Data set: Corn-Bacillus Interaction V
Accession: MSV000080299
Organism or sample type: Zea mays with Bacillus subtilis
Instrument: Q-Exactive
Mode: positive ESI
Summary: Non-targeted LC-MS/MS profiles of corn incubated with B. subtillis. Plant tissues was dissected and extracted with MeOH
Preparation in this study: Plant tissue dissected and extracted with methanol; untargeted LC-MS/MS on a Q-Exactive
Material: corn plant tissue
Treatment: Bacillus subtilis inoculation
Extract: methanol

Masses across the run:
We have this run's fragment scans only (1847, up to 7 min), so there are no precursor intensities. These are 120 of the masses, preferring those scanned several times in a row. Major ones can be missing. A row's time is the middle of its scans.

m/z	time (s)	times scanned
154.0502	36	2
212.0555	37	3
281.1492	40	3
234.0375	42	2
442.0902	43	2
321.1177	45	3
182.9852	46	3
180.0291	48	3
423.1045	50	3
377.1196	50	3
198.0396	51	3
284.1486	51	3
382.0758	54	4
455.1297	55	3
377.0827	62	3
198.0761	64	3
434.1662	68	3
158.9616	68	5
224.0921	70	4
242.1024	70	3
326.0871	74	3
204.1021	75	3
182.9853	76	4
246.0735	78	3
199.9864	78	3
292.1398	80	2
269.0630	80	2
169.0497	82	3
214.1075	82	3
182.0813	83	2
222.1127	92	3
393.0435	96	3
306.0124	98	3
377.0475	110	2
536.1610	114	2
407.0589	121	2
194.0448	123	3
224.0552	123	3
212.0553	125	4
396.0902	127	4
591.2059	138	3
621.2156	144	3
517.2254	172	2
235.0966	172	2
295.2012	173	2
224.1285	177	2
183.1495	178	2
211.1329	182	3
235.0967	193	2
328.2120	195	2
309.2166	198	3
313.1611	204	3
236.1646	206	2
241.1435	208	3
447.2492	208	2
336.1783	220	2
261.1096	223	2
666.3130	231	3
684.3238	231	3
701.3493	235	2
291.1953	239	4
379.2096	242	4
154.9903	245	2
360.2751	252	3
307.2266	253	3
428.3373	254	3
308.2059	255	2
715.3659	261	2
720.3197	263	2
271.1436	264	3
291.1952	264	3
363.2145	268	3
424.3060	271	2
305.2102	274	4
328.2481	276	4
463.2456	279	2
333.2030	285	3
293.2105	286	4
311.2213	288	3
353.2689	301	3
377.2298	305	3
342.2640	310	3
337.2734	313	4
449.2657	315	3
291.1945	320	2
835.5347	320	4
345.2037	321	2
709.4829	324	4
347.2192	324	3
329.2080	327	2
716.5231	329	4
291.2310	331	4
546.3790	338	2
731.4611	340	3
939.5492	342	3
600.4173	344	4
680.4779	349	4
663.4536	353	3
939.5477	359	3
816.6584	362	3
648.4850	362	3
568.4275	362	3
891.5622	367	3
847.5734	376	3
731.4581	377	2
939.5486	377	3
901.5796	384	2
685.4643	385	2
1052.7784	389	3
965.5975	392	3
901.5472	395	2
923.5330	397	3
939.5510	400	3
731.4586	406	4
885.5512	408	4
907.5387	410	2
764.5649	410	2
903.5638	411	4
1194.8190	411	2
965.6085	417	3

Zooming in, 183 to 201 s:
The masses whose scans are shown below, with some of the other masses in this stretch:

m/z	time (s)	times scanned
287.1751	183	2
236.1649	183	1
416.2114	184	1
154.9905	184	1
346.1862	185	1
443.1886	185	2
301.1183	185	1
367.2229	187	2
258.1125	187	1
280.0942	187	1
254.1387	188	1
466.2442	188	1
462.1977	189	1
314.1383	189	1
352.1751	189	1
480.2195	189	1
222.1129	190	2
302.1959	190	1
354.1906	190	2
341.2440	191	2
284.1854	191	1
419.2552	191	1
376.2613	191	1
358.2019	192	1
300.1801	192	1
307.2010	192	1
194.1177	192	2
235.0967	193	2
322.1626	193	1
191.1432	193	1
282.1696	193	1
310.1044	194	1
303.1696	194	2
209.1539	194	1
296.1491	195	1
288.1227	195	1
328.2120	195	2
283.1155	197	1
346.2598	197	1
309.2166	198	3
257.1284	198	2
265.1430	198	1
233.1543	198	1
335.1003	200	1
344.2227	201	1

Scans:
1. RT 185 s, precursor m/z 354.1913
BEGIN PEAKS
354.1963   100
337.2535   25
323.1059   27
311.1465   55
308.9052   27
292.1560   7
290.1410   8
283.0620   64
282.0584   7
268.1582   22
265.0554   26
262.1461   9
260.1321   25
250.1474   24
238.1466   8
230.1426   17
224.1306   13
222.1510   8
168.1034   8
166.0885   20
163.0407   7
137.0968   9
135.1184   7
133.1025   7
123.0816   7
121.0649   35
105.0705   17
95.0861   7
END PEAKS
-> Low-mass fragments fit 137.0968 C9H13O+, 105.0705 C8H9+, 95.0861 C7H11+.

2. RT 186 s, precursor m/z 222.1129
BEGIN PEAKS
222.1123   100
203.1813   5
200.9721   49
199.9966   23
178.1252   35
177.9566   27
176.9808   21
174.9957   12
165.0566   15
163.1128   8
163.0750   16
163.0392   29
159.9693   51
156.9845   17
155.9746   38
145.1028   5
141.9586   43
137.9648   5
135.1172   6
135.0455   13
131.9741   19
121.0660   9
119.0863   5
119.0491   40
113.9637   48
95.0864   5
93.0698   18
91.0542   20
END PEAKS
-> The ion is C12H16NO3+. This scan alone may not settle the call. Some main peaks are unassigned, so the spectrum may be mixed.

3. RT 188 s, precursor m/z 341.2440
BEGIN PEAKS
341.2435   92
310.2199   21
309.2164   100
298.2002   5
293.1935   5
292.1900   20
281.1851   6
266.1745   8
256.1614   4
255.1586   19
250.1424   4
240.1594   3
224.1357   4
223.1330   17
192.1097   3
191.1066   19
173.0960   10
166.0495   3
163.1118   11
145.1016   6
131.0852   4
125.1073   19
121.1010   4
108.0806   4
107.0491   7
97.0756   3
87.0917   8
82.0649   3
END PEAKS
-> Neutral losses: CH4O to 309.2164. Low-mass fragments fit 145.1016 C11H13+, 125.1073 C7H13N2+, 87.0917 C4H11N2+. Tentative formulas, best first: C18H33N2O4+ 0.25.

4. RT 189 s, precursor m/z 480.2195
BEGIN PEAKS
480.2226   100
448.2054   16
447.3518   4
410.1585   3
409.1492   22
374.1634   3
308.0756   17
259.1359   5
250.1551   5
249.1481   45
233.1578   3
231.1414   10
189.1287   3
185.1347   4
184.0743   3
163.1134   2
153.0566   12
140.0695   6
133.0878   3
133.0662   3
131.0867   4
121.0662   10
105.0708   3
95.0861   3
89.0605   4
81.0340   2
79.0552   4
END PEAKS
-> Low-mass fragments fit 105.0708 C8H9+, 95.0861 C7H11+, 89.0605 C4H9O2+, 81.0340 C5H5O+, 79.0552 C6H7+.

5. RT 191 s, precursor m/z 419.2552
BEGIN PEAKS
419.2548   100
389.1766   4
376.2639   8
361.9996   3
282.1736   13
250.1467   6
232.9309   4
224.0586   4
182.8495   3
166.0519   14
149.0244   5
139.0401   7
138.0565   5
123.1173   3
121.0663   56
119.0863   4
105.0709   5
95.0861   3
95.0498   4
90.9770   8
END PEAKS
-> Low-mass fragments fit 123.1173 C9H15+, 119.0863 C9H11+, 105.0709 C8H9+, 95.0861 C7H11+, 95.0498 C6H7O+.

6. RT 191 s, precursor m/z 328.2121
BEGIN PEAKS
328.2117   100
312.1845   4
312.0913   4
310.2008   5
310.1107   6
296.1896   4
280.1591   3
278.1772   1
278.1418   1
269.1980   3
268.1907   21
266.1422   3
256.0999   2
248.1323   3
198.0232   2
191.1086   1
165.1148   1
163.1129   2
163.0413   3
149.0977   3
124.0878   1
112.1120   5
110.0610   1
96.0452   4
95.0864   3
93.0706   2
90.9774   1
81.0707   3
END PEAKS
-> Tentative composition C17H30NO5+.
Annotated peaks:
81.0707: C6H9+
93.0706: C7H9+
95.0864: C7H11+
96.0452: C5H6NO+
110.0610: C6H8NO+
112.1120: C7H14N+
268.1907: C15H26NO3+
310.2008: C17H28NO4+
328.2117: C17H30NO5+ (precursor)

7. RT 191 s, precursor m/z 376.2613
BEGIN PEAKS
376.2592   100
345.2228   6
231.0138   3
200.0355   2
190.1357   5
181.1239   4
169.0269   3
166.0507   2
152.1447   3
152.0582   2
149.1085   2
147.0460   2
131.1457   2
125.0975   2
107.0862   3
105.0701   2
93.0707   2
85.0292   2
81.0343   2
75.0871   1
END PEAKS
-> Low-mass fragments fit 107.0862 C8H11+, 105.0701 C8H9+, 93.0707 C7H9+, 85.0292 C4H5O2+, 81.0343 C5H5O+.

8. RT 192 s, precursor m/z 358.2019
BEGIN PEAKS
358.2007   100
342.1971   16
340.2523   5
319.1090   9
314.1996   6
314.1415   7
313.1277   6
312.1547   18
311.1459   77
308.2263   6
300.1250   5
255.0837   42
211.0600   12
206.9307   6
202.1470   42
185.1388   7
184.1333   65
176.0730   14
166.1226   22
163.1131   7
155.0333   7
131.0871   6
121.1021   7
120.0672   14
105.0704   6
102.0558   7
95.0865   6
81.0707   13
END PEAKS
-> Low-mass fragments fit 121.1021 C9H13+, 105.0704 C8H9+, 102.0558 C4H8NO2+, 95.0865 C7H11+, 81.0707 C6H9+.

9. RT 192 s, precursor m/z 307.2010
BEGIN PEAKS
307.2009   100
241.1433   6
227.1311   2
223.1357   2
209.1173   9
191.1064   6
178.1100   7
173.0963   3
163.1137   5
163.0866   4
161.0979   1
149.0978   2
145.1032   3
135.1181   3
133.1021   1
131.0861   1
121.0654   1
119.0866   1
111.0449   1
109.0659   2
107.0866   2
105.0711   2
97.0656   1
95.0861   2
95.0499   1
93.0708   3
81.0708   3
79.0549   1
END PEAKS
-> Tentative composition C17H27N2O3+. Another ion of the same compound would help confirm this.
Annotated peaks:
79.0549: C6H7+
81.0708: C6H9+
93.0708: C7H9+
95.0499: C6H7O+
95.0861: C7H11+
97.0656: C6H9O+
111.0449: C6H7O2+
121.0654: C8H9O+
131.0861: C10H11+
133.1021: C10H13+
163.0866: C9H11N2O+
173.0963: C12H13O+
178.1100: C10H14N2O+•
191.1064: C12H15O2+
209.1173: C12H17O3+
223.1357: C16H17N+•
227.1311: C15H17NO+•
307.2009: C17H27N2O3+ (precursor)

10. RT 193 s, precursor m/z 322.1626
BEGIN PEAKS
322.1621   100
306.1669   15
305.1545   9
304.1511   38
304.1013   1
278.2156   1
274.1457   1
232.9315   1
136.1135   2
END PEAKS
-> Tentative composition C15H25NNaO5+.
Annotated peaks:
304.1511: C15H23NNaO4+
322.1621: C15H25NNaO5+ (precursor)

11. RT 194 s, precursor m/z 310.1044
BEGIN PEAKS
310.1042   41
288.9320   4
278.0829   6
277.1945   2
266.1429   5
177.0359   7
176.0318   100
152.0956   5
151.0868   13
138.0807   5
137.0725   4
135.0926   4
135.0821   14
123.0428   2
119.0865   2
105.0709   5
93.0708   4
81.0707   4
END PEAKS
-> Ion C16H17NNaO4+, likely [M+Na]+ of C16H17NO4; structure open.
Annotated peaks:
81.0707: C6H9+
93.0708: C7H9+
176.0318: C7H7NNaO3+
310.1042: C16H17NNaO4+ (precursor)

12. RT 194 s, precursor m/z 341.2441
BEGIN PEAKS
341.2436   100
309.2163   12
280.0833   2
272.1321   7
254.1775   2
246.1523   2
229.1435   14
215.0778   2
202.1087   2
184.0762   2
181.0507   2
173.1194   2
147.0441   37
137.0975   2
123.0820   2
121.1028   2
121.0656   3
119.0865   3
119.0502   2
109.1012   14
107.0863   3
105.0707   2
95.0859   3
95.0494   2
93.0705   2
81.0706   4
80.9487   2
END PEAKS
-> Low-mass fragments fit 121.0656 C8H9O+, 119.0865 C9H11+, 109.1012 C8H13+, 107.0863 C8H11+, 105.0707 C8H9+, 95.0859 C7H11+, 81.0706 C6H9+.

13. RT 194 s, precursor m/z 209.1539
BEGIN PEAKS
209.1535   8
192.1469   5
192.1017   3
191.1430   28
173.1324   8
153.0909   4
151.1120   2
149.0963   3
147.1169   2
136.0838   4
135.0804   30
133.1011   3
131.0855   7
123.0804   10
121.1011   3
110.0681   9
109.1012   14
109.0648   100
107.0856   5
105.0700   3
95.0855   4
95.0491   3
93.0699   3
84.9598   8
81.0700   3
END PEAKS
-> Ion C13H21O2+, likely [M+H]+ of C13H20O2; structure open.
Annotated peaks:
95.0855: C7H11+
107.0856: C8H11+
109.0648: C7H9O+
109.1012: C8H13+
123.0804: C8H11O+
131.0855: C10H11+
135.0804: C9H11O+
173.1324: C13H17+
191.1430: C13H19O+
209.1535: C13H21O2+ (precursor)

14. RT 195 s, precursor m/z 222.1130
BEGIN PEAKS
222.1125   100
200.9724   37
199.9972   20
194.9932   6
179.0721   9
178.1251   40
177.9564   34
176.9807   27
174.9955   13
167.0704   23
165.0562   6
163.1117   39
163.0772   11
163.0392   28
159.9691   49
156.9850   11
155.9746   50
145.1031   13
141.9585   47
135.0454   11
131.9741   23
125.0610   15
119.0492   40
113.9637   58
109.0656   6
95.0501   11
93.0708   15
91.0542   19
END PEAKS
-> The ion is C12H16NO3+. This scan alone may not settle the call. Some main peaks are unassigned, so the spectrum may be mixed.

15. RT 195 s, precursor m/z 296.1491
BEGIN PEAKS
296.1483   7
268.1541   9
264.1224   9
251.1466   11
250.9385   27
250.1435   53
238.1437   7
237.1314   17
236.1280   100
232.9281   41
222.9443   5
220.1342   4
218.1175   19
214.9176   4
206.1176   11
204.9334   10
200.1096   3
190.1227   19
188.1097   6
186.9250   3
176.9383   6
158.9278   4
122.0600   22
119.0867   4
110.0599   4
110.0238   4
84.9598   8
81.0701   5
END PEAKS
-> Ion C15H22NO5+, likely [M+H]+ of C15H21NO5; structure open.
Annotated peaks:
81.0701: C6H9+
110.0599: C6H8NO+
122.0600: C7H8NO+
190.1227: C12H16NO+
206.1176: C12H16NO2+
218.1175: C13H16NO2+
236.1280: C13H18NO3+
238.1437: C13H20NO3+
250.1435: C14H20NO3+
264.1224: C14H18NO4+
268.1541: C14H22NO4+
296.1483: C15H22NO5+ (precursor)

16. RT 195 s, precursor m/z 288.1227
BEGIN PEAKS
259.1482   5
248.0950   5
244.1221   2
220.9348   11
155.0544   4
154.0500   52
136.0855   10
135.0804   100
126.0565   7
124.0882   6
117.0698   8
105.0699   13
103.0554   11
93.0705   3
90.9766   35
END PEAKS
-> Elutes with scan 11, and together they fit one molecule, C16H17NO4, as [M+Na]+ there and [M+H]+ here. So this ion is probably C16H18NO4+.
Annotated peaks:
105.0699: C8H9+
117.0698: C9H9+
135.0804: C9H11O+
154.0500: C7H8NO3+

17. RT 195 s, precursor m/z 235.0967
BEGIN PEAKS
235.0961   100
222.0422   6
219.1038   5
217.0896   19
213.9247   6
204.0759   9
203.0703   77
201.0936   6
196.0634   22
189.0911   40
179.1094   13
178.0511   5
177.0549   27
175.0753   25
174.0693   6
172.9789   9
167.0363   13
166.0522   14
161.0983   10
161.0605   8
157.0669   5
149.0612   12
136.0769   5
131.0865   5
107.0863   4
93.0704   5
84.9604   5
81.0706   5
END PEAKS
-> Ion C13H15O4+, likely [M+H]+ of C13H14O4; structure open.
Annotated peaks:
81.0706: C6H9+
93.0704: C7H9+
107.0863: C8H11+
131.0865: C10H11+
161.0605: C10H9O2+
175.0753: C11H11O2+
177.0549: C10H9O3+
189.0911: C12H13O2+
203.0703: C12H11O3+
235.0961: C13H15O4+ (precursor)

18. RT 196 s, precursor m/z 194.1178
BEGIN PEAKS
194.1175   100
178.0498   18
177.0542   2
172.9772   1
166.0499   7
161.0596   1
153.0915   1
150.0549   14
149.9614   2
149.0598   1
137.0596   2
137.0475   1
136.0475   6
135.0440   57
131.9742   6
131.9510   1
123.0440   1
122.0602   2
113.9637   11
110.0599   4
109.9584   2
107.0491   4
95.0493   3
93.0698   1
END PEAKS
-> Ion C11H16NO2+, likely [M+H]+ of C11H15NO2; structure open.
Annotated peaks:
95.0493: C6H7O+
107.0491: C7H7O+
110.0599: C6H8NO+
135.0440: C8H7O2+
150.0549: C8H8NO2+
194.1175: C11H16NO2+ (precursor)

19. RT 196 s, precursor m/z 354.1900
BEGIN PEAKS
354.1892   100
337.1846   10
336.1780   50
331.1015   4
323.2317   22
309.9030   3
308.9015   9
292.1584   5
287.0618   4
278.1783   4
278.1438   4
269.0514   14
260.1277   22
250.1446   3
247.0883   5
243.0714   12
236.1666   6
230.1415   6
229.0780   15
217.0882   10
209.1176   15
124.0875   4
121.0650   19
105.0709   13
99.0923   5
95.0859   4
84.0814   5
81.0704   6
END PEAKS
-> Tentative composition C16H29NNaO6+. The call may need more than this one scan.
Annotated peaks:
81.0704: C6H9+
84.0814: C5H10N+
95.0859: C7H11+
105.0709: C8H9+
121.0650: C8H9O+
209.1176: C12H17O3+
250.1446: C14H20NO3+
336.1780: C16H27NNaO5+
354.1892: C16H29NNaO6+ (precursor)

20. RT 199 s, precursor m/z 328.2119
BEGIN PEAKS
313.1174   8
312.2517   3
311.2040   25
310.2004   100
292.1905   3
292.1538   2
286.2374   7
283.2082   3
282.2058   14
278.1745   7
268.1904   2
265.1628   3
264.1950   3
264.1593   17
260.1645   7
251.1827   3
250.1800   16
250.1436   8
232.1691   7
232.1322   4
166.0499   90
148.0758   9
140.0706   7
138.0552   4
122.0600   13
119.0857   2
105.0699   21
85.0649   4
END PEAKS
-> The ion is C17H30NO5+.
Annotated peaks:
105.0699: C8H9+
122.0600: C7H8NO+
140.0706: C7H10NO2+
148.0758: C9H10NO+
166.0499: C8H8NO3+
232.1691: C15H22NO+
250.1436: C14H20NO3+
250.1800: C15H24NO2+
260.1645: C16H22NO2+
264.1593: C15H22NO3+
278.1745: C16H24NO3+
282.2058: C16H28NO3+
310.2004: C17H28NO4+

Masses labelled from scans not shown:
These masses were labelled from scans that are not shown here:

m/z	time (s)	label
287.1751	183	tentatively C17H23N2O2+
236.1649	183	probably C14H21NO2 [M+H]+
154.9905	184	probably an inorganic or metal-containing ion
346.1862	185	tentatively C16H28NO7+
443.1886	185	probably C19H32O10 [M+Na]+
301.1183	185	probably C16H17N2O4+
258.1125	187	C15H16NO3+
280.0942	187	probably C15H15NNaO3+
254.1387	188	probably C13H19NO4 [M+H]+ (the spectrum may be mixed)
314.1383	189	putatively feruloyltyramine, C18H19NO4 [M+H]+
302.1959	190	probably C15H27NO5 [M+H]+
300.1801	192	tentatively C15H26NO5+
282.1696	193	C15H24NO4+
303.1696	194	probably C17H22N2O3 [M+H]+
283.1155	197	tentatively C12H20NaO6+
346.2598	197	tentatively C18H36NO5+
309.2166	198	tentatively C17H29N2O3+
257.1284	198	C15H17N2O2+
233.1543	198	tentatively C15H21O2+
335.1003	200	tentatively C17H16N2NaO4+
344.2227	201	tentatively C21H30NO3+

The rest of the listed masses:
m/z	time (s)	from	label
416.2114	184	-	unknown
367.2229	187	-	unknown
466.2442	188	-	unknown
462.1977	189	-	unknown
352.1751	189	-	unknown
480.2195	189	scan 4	unknown
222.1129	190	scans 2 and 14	probably C12H16NO3+ (the spectrum may be mixed)
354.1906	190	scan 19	tentatively C16H29NNaO6+
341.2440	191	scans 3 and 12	unknown
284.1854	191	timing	probably [M+H-H2O]+ of the molecule that gives 302.1959 (C15H27NO5)
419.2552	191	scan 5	unknown
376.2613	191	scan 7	unknown
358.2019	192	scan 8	unknown
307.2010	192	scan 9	tentatively C17H27N2O3+
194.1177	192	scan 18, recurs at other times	probably C11H15NO2 [M+H]+ (perhaps background, or a peak's tail)
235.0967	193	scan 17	probably C13H14O4 [M+H]+
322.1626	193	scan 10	tentatively C15H25NNaO5+
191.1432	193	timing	probably [M+H-H2O]+ of the molecule that gives 209.1539 (C13H20O2)
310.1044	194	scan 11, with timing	probably [M+Na]+ of the molecule that gives 288.1227 (C16H17NO4)
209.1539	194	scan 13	probably C13H20O2 [M+H]+
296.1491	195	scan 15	probably C15H21NO5 [M+H]+
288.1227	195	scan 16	probably C16H17NO4 [M+H]+
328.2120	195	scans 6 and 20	tentatively C17H30NO5+
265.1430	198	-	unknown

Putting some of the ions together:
- At 190 s, 2 masses probably come from one molecule, C15H27NO5: 302.1959 [M+H]+ and 284.1854 [M+H-H2O]+.
- At 194 s, 2 masses probably come from one molecule, C13H20O2: 209.1539 [M+H]+ and 191.1432 [M+H-H2O]+.
- At 195 s, 2 masses probably come from one molecule, C16H17NO4: 288.1227 [M+H]+ and 310.1044 [M+Na]+.